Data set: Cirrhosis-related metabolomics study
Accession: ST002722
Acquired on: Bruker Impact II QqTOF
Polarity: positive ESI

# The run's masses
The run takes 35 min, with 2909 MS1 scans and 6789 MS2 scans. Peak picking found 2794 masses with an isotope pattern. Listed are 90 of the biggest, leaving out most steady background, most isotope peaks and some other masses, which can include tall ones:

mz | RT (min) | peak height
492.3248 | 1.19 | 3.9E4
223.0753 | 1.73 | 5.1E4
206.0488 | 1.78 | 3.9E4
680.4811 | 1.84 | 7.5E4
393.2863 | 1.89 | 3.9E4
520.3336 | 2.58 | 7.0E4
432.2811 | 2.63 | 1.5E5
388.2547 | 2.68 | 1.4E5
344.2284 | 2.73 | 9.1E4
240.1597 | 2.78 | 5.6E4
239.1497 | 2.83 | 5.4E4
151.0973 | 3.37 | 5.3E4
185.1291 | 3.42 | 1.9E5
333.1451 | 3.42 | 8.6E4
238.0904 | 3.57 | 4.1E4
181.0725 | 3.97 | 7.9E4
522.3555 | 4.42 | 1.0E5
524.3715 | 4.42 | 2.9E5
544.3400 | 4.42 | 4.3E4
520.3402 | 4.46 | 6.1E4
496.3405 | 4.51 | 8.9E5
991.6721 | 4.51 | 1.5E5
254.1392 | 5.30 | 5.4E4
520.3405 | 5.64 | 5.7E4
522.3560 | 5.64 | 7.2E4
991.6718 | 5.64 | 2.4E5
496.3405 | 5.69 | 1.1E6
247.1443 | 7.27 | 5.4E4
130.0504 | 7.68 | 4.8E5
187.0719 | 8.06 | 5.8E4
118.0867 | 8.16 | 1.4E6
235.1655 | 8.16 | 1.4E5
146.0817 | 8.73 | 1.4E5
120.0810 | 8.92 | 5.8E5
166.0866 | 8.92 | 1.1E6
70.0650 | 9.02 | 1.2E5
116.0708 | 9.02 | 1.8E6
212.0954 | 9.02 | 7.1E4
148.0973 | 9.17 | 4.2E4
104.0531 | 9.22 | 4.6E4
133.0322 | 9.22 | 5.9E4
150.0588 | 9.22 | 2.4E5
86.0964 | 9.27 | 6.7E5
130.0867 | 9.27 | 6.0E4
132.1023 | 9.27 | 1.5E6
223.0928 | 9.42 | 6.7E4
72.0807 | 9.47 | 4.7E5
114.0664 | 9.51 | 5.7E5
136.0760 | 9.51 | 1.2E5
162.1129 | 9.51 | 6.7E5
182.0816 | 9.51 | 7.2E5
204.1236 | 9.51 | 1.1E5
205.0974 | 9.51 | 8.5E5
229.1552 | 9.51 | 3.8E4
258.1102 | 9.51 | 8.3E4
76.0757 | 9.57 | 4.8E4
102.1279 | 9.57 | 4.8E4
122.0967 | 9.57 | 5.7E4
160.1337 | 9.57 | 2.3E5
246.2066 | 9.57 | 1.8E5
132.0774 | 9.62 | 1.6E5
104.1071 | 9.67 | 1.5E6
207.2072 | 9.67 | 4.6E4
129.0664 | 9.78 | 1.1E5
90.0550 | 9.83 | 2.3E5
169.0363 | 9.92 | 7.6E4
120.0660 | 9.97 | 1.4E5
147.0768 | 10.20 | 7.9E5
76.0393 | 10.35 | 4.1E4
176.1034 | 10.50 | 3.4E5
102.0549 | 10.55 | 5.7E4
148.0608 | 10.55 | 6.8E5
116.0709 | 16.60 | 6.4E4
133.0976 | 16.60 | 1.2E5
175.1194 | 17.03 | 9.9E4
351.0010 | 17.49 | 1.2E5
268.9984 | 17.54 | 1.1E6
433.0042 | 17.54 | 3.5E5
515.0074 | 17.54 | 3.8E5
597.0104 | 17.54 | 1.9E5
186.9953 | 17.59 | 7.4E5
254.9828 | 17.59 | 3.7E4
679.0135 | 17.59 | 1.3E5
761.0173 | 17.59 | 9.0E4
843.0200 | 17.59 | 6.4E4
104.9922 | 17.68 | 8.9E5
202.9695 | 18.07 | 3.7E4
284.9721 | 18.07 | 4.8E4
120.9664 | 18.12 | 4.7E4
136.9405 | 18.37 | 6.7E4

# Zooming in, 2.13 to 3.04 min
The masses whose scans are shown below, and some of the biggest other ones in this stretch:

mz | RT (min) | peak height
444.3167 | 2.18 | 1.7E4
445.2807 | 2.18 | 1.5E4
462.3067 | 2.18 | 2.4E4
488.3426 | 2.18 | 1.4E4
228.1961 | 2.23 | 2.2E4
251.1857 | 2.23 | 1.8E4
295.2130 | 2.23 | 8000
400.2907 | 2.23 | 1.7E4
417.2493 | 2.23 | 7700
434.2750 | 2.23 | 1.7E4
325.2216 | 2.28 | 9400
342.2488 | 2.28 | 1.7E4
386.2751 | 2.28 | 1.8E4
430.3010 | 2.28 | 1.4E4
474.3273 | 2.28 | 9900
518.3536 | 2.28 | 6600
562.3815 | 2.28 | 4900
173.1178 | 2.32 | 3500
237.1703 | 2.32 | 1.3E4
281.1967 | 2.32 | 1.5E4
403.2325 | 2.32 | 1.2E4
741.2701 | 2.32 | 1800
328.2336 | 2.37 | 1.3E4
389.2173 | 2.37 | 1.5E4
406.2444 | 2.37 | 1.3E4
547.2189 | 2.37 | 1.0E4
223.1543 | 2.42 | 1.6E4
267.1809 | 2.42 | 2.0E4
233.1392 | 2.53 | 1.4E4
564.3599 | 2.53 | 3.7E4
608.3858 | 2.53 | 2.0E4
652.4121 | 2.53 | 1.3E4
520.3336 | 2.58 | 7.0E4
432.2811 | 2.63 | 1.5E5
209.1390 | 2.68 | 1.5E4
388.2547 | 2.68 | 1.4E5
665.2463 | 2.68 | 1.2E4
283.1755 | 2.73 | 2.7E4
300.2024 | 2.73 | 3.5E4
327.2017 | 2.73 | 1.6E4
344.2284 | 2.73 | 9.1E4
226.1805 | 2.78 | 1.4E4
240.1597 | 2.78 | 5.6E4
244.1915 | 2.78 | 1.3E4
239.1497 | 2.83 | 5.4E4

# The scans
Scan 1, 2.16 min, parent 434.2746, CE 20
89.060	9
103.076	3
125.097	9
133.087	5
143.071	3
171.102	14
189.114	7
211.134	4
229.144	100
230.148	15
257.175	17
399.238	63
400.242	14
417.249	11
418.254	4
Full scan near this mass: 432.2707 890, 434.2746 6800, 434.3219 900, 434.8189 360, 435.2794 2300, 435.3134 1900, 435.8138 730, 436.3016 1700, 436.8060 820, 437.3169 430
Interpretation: Likely formula C21H36O8 ([M+NH4]+, ion C21H40NO8+). Estimated probability 0.99. Class: Fatty Acyls.
Annotated peaks:
89.060: C4H9O2+
125.097: C8H13O+
133.087: C6H13O3+
171.102: C9H15O3+
189.114: C9H17O4+
211.134: C12H19O3+
229.144: C12H21O4+
257.175: C14H25O4+
399.238: C21H35O7+ loss of H2O + NH3
417.249: C21H37O8+ loss of NH3
Possible structures for C21H36O8 [M+NH4]+ (probability):
0.07 9-[2-(8-carboxyoctanoyloxy)propoxy]-9-oxononanoic acid, CC(COC(=O)CCCCCCCC(=O)O)OC(=O)CCCCCCCC(=O)O
0.05 CC(C)(COC(=O)CCCCCCCC(=O)O)COC(=O)CCCCCC(=O)O (in silico)
0.88 something else

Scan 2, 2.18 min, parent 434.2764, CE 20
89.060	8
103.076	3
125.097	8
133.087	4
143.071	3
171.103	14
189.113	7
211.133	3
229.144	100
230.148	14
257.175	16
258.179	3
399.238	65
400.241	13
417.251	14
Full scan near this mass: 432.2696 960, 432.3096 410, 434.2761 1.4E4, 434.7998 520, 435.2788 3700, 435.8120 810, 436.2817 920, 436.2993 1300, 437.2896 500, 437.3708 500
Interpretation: Likely formula C21H36O8 ([M+NH4]+, ion C21H40NO8+). Estimated probability 0.99. Class: Fatty Acyls.
Annotated peaks:
89.060: C4H9O2+
125.097: C8H13O+
133.087: C6H13O3+
171.103: C9H15O3+
189.113: C9H17O4+
229.144: C12H21O4+
257.175: C14H25O4+
399.238: C21H35O7+ loss of H2O + NH3
417.251: C21H37O8+ loss of NH3
Possible structures for C21H36O8 [M+NH4]+ (probability):
0.07 9-[2-(8-carboxyoctanoyloxy)propoxy]-9-oxononanoic acid, CC(COC(=O)CCCCCCCC(=O)O)OC(=O)CCCCCCCC(=O)O
0.05 CC(C)(COC(=O)CCCCCCCC(=O)O)COC(=O)CCCCCC(=O)O (in silico)
0.88 something else

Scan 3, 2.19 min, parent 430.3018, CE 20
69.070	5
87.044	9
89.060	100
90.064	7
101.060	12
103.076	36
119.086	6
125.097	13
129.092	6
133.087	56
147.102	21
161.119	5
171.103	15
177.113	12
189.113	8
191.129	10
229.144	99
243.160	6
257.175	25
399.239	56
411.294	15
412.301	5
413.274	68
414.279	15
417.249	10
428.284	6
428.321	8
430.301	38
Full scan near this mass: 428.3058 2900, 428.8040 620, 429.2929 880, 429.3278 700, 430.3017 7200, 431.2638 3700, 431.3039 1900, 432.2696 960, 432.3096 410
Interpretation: Likely formula C19H40O9 ([M+NH4]+, ion C19H44NO9+). Estimated probability 0.89. Class: Organooxygen compounds.
Annotated peaks:
69.070: C5H9+
87.044: C4H7O2+
89.060: C4H9O2+
101.060: C5H9O2+
103.076: C5H11O2+
119.086: C9H11+
125.097: C8H13O+
129.092: C7H13O2+
133.087: C6H13O3+
147.102: C7H15O3+
161.119: C8H17O3+
171.103: C9H15O3+
177.113: C8H17O4+
189.113: C9H17O4+
191.129: C9H19O4+
229.144: C12H21O4+
413.274: C19H41O9+ loss of NH3
430.301: C19H44NO9+ (precursor)

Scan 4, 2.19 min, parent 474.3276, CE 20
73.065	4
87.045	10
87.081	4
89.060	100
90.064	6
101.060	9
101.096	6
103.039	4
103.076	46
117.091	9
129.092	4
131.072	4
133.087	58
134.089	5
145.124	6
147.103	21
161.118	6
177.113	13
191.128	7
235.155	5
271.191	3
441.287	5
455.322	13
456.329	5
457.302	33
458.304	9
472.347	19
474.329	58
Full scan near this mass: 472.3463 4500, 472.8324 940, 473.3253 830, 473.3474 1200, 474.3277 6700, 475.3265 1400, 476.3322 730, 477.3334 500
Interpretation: Likely formula C21H44O10 ([M+NH4]+, ion C21H48NO10+). Estimated probability 0.88.
Annotated peaks:
87.045: C4H7O2+
89.060: C4H9O2+
101.060: C5H9O2+
101.096: C6H13O+
103.076: C5H11O2+
117.091: C6H13O2+
129.092: C7H13O2+
131.072: C6H11O3+
133.087: C6H13O3+
145.124: C8H17O2+
147.103: C7H15O3+
161.118: C8H17O3+
177.113: C8H17O4+
191.128: C9H19O4+
235.155: C11H23O5+
457.302: C21H45O10+ loss of NH3
474.329: C21H48NO10+ (precursor)

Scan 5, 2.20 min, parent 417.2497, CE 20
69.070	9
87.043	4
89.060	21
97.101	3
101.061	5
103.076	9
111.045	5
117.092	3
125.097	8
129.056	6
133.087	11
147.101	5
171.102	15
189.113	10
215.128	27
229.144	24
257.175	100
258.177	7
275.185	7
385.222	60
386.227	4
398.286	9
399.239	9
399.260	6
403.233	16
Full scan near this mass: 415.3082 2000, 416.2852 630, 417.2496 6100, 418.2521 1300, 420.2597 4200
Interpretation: Elutes with scan 1, and together they fit one molecule, C21H36O8, as [M+NH4]+ there and [M+H]+ here. The ion is then C21H37O8+.
Annotated peaks:
69.070: C5H9+
89.060: C4H9O2+
101.061: C5H9O2+
103.076: C5H11O2+
111.045: C6H7O2+
125.097: C8H13O+
129.056: C6H9O3+
133.087: C6H13O3+
147.101: C7H15O3+
171.102: C9H15O3+
189.113: C9H17O4+
215.128: C11H19O4+
229.144: C12H21O4+
257.175: C14H25O4+
275.185: C14H27O5+
385.222: C20H33O7+ loss of CH4O
399.239: C21H35O7+ loss of H2O
403.233: C20H35O8+ loss of CH2

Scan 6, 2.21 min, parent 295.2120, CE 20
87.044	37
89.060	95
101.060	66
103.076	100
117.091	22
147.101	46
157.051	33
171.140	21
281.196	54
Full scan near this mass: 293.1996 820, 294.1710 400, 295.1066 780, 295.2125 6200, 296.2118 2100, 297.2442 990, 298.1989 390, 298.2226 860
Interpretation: Candidate ion formulas, none certain: C14H31O6+ 0.64. If right, neutral C14H30O6, [M+H]+. Assuming C14H31O6+: assigned ions: 281.196 C13H29O6+, 147.101 C7H15O3+, 117.091 C6H13O2+, 103.076 C5H11O2+, 101.060 C5H9O2+, 89.060 C4H9O2+, 87.044 C4H7O2+.

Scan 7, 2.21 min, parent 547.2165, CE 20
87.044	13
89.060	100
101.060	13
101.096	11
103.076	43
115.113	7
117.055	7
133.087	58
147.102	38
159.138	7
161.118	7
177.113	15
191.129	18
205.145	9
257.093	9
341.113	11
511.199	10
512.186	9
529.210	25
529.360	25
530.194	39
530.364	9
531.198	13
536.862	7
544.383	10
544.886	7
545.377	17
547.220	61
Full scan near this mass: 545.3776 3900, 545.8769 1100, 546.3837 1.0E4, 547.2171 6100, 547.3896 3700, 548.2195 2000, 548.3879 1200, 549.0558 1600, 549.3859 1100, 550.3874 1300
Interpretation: Neutral losses: NH3 to 530.194, H2O to 529.210. Small ions: 89.060 C4H9O2+, 87.044 C4H7O2+. Candidate ion formulas, none certain: C29H31N4O7+ 0.16; C27H32N4NaO7+ 0.16.

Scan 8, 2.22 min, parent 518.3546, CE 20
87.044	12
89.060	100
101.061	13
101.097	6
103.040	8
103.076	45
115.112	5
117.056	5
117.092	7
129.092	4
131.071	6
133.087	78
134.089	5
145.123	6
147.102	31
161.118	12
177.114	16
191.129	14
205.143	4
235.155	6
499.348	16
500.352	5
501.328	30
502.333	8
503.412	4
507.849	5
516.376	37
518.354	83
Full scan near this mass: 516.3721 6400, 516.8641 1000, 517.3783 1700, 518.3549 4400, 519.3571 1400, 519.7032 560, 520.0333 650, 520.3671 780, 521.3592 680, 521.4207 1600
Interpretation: Best ion formula, uncertain: C23H52NO11+. The call may need more than this one scan. Estimated probability 0.68.
Annotated peaks:
87.044: C4H7O2+
89.060: C4H9O2+
101.061: C5H9O2+
101.097: C6H13O+
103.040: C4H7O3+
103.076: C5H11O2+
115.112: C7H15O+
117.056: C5H9O3+
117.092: C6H13O2+
129.092: C7H13O2+
131.071: C6H11O3+
133.087: C6H13O3+
145.123: C8H17O2+
147.102: C7H15O3+
161.118: C8H17O3+
177.114: C8H17O4+
191.129: C9H19O4+
205.143: C10H21O4+
235.155: C11H23O5+
501.328: C23H49O11+ loss of NH3
518.354: C23H52NO11+ (precursor)
Possible structures for C23H48O11 [M+NH4]+ (probability):
0.06 CCOCCOCCOCCOCCOCCOCCOCCOCCOCCOCCOC
0.05 COCCOCCOCCOCCCOCCOCCOCCOCCOCCOCCOC (in silico)
0.89 something else

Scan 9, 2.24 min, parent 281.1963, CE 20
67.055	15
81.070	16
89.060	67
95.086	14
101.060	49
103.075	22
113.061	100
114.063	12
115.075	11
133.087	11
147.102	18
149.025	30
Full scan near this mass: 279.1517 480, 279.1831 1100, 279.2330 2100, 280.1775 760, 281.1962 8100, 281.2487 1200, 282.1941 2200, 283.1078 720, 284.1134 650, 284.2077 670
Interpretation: Likely formula C13H28O6 ([M+H]+, ion C13H29O6+). Estimated probability 0.86. Class: Organooxygen compounds. Another ion of the same compound would help confirm this.
Annotated peaks:
67.055: C5H7+
81.070: C6H9+
89.060: C4H9O2+
95.086: C7H11+
101.060: C5H9O2+
103.075: C5H11O2+
113.061: C6H9O2+
115.075: C6H11O2+
133.087: C6H13O3+
147.102: C7H15O3+

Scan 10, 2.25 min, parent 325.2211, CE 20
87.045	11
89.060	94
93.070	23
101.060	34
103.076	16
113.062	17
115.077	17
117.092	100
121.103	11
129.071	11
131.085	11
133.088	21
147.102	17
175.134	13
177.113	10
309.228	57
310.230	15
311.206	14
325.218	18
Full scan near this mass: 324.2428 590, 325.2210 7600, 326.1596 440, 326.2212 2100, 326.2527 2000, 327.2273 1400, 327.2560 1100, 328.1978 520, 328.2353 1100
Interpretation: Likely formula C15H32O7 ([M+H]+, ion C15H33O7+). Estimated probability 0.78. Class: Organooxygen compounds.
Annotated peaks:
87.045: C4H7O2+
89.060: C4H9O2+
93.070: C7H9+
101.060: C5H9O2+
103.076: C5H11O2+
113.062: C6H9O2+
115.077: C6H11O2+
117.092: C6H13O2+
121.103: C9H13+
129.071: C10H9+
131.085: C10H11+
133.088: C6H13O3+
147.102: C7H15O3+
175.134: C9H19O3+
177.113: C8H17O4+
311.206: C14H31O7+ loss of CH2

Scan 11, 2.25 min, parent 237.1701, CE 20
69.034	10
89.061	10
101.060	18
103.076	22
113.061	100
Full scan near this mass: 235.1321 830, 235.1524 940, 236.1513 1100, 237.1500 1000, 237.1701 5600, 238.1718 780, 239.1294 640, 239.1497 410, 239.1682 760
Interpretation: Best ion formula, uncertain: C11H25O5+. Estimated probability 0.53.
Annotated peaks:
69.034: C4H5O+
89.061: C4H9O2+
101.060: C5H9O2+
103.076: C5H11O2+
113.061: C6H9O2+

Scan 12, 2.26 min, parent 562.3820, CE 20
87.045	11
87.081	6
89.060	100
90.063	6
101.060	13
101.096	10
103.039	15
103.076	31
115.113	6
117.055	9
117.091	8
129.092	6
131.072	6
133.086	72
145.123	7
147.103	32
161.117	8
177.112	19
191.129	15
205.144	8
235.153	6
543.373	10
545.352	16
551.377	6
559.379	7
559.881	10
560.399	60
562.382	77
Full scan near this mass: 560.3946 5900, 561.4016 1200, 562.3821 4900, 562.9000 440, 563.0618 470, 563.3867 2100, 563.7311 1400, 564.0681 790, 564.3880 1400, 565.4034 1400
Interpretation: Likely formula C25H52O12 ([M+NH4]+, ion C25H56NO12+). Estimated probability 0.91. Class: Organooxygen compounds. This scan alone may not settle the call.
Annotated peaks:
87.045: C4H7O2+
87.081: C5H11O+
89.060: C4H9O2+
101.060: C5H9O2+
101.096: C6H13O+
103.039: C4H7O3+
103.076: C5H11O2+
115.113: C7H15O+
117.055: C5H9O3+
117.091: C6H13O2+
129.092: C7H13O2+
131.072: C6H11O3+
133.086: C6H13O3+
145.123: C8H17O2+
147.103: C7H15O3+
161.117: C8H17O3+
177.112: C8H17O4+
191.129: C9H19O4+
205.144: C10H21O4+
235.153: C11H23O5+
545.352: C25H53O12+ loss of NH3
562.382: C25H56NO12+ (precursor)
Possible structures for C25H52O12 [M+NH4]+ (probability):
0.05 CC(C)OCCOCCOCCOCCOCCOCCOCCOCCOCCOCCOCCO
0.04 CCOCCOCCOCCOCCOCCOCCOCCOCCOCCOCCOCCOC
0.04 CC(COCCOCCOCCOCCOCCO)OCC(C)OCC(C)OCCOCCOCCO (in silico)
0.87 something else

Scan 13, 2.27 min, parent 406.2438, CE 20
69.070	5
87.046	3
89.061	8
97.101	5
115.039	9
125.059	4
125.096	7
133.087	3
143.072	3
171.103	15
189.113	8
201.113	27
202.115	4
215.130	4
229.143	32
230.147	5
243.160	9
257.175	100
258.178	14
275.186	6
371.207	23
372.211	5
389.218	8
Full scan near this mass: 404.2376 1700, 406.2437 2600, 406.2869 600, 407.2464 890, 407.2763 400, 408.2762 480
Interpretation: Best ion formula, uncertain: C19H36NO8+. Estimated probability 0.59.
Annotated peaks:
69.070: C5H9+
89.061: C4H9O2+
97.101: C7H13+
115.039: C5H7O3+
125.096: C8H13O+
171.103: C9H15O3+
189.113: C9H17O4+
201.113: C10H17O4+
229.143: C12H21O4+
243.160: C13H23O4+
257.175: C14H25O4+
275.186: C14H27O5+
371.207: C19H31O7+ loss of H2O + NH3
389.218: C19H33O8+ loss of NH3
Possible structures for C19H32O8 [M+NH4]+ (probability):
0.20 CC(C)(COC(=O)CCCCCCCC(=O)O)COC(=O)CCCC(=O)O (in silico)
0.80 something else

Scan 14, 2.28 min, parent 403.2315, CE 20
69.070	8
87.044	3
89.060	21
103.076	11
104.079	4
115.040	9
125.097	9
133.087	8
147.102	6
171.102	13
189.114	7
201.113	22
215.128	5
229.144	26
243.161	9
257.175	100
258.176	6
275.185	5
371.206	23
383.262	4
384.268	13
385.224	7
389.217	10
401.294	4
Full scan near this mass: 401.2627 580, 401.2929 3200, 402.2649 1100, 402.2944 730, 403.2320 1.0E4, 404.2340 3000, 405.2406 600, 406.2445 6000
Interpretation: Best ion formula, uncertain: C20H35O8+. Estimated probability 0.54.
Annotated peaks:
69.070: C5H9+
89.060: C4H9O2+
103.076: C5H11O2+
115.040: C5H7O3+
125.097: C8H13O+
133.087: C6H13O3+
147.102: C7H15O3+
171.102: C9H15O3+
189.114: C9H17O4+
201.113: C10H17O4+
215.128: C11H19O4+
229.144: C12H21O4+
243.161: C13H23O4+
257.175: C14H25O4+
275.185: C14H27O5+
371.206: C19H31O7+ loss of CH4O
385.224: C20H33O7+ loss of H2O
389.217: C19H33O8+ loss of CH2
Possible structures for C20H34O8 [M+H]+ (probability):
0.12 CC(C)(COC(=O)CCCCCCCC(=O)O)COC(=O)CCCCC(=O)O (in silico)
0.88 something else

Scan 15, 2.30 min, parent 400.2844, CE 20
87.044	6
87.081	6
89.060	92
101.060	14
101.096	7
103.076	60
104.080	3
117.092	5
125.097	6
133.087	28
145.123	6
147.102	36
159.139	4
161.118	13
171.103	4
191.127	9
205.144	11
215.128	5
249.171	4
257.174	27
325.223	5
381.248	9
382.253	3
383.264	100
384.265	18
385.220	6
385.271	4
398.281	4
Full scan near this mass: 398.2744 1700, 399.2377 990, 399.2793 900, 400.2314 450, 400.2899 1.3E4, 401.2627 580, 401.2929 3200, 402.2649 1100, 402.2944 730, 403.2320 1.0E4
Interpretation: Small ions: 89.060 C4H9O2+, 87.044 C4H7O2+.

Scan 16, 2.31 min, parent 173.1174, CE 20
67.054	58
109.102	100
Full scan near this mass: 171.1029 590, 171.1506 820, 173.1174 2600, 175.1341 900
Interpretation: Likely formula C9H16O3 ([M+H]+, ion C9H17O3+). This scan alone may not settle the call. Estimated probability 0.78.
Annotated peaks:
67.054: C5H7+
109.102: C8H13+ loss of CH2O2 + H2O

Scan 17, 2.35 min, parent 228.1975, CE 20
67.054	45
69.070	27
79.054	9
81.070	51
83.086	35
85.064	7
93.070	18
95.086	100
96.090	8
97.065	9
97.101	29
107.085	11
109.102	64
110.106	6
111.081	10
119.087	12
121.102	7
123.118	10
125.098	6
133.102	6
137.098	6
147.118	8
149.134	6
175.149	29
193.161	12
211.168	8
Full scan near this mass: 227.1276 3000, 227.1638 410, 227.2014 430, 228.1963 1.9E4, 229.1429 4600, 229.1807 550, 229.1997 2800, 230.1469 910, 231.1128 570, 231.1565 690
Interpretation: Ion formula C13H26NO2+; adduct and structure open. This scan alone may not settle the call. Estimated probability 0.94.
Annotated peaks:
67.054: C5H7+
69.070: C5H9+
79.054: C6H7+
81.070: C6H9+
83.086: C6H11+
85.064: C5H9O+
93.070: C7H9+
95.086: C7H11+
97.065: C6H9O+
97.101: C7H13+
107.085: C8H11+
109.102: C8H13+
111.081: C7H11O+
119.087: C9H11+
121.102: C9H13+
123.118: C9H15+
125.098: C8H13O+
133.102: C10H13+
147.118: C11H15+
149.134: C11H17+
175.149: C13H19+ loss of 2 H2O + NH3
193.161: C13H21O+ loss of H2O + NH3
211.168: C13H23O2+ loss of NH3

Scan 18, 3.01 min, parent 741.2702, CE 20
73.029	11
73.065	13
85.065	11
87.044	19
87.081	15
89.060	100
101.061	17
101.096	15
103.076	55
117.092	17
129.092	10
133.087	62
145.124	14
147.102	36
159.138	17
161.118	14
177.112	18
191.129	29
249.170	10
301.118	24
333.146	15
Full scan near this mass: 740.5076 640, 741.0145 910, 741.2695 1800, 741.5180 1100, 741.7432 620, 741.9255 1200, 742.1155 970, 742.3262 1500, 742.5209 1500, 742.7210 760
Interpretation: Small ions: 89.060 C4H9O2+, 87.044 C4H7O2+, 73.029 C3H5O2+. The spectrum may be mixed.

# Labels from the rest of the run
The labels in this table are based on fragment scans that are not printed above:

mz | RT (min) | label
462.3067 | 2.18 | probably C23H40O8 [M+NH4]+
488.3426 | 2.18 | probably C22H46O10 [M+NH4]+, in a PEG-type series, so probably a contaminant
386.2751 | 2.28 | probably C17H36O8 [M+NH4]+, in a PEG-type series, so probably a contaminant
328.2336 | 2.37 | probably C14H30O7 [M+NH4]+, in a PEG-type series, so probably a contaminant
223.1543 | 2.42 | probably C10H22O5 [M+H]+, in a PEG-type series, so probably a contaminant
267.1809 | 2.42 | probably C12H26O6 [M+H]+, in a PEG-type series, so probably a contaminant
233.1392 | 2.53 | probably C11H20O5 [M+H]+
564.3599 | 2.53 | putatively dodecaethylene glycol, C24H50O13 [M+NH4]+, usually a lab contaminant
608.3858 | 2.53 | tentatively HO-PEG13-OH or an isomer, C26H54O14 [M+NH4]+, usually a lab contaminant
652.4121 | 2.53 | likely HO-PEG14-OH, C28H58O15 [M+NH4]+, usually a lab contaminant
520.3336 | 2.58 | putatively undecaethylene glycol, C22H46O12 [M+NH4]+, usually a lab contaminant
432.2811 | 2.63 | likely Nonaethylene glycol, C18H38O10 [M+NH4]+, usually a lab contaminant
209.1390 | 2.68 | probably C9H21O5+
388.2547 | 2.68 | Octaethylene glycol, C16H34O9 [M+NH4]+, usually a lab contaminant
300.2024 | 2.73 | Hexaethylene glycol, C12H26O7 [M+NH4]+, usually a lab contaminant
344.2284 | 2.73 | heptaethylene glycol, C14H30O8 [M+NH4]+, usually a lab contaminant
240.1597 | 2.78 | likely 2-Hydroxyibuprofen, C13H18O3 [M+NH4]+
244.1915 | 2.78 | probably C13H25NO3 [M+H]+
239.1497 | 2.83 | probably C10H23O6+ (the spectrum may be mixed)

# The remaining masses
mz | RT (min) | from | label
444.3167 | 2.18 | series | likely an ethoxylated polymer, in a series 44.026 Da apart in neutral mass
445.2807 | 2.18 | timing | probably [M+H]+ of the molecule that gives 462.3067 (C23H40O8)
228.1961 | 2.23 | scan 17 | probably C13H26NO2+
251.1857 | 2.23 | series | likely an ethoxylated polymer, in a series 44.026 Da apart in neutral mass
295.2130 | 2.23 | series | likely an ethoxylated polymer, in a series 44.026 Da apart in neutral mass
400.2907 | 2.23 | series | likely an ethoxylated polymer, in a series 44.026 Da apart in neutral mass
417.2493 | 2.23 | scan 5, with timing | probably [M+H]+ of the molecule that gives 434.2750 (C21H36O8)
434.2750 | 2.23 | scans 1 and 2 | probably C21H36O8 [M+NH4]+
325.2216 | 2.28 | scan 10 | probably C15H32O7 [M+H]+, in a PEG-type series, so probably a contaminant
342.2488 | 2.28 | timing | probably [M+NH4]+ of the molecule that gives 325.2216 (C15H32O7), in a PEG-type series, so probably a contaminant
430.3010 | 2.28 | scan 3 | probably C19H40O9 [M+NH4]+, in a PEG-type series, so probably a contaminant
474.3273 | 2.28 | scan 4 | probably C21H44O10 [M+NH4]+, in a PEG-type series, so probably a contaminant
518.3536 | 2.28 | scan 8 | tentatively C23H52NO11+, in a PEG-type series, so probably a contaminant
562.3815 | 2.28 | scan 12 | probably C25H52O12 [M+NH4]+, in a PEG-type series, so probably a contaminant
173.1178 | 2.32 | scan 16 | probably C9H16O3 [M+H]+
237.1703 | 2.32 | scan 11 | tentatively C11H25O5+, in a PEG-type series, so probably a contaminant
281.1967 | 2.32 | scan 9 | probably C13H28O6 [M+H]+, in a PEG-type series, so probably a contaminant
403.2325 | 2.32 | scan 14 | tentatively C20H35O8+
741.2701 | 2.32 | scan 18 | no label
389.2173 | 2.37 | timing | probably an in-source fragment of the molecule that gives 403.2325 (tentatively C20H35O8+)
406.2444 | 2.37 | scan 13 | tentatively C19H36NO8+
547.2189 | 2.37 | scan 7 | no label
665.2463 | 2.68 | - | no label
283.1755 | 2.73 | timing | probably [M+H]+ of the molecule that gives 300.2024 (Hexaethylene glycol), usually a lab contaminant
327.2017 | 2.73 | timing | probably [M+H]+ of the molecule that gives 344.2284 (heptaethylene glycol), usually a lab contaminant
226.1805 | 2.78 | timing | probably [M+H-H2O]+ of the molecule that gives 244.1915 (C13H25NO3)

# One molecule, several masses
- At 2.18 min, 2 masses probably come from one molecule, C23H40O8: 462.3067 [M+NH4]+ and 445.2807 [M+H]+.
- At 2.23 min, 2 masses probably come from one molecule, C21H36O8: 434.2750 [M+NH4]+ and 417.2493 [M+H]+.
- At 2.28 min, 2 masses probably come from one molecule, C15H32O7, in a PEG-type series, so probably a contaminant: 325.2216 [M+H]+ and 342.2488 [M+NH4]+.
- At 2.73 min, 2 masses probably come from one molecule, heptaethylene glycol (C14H30O8), usually a lab contaminant: 344.2284 [M+NH4]+ and 327.2017 [M+H]+.
- At 2.73 min, 2 masses probably come from one molecule, Hexaethylene glycol (C12H26O7), usually a lab contaminant: 300.2024 [M+NH4]+ and 283.1755 [M+H]+.
- At 2.78 min, 2 masses probably come from one molecule, C13H25NO3: 244.1915 [M+H]+ and 226.1805 [M+H-H2O]+.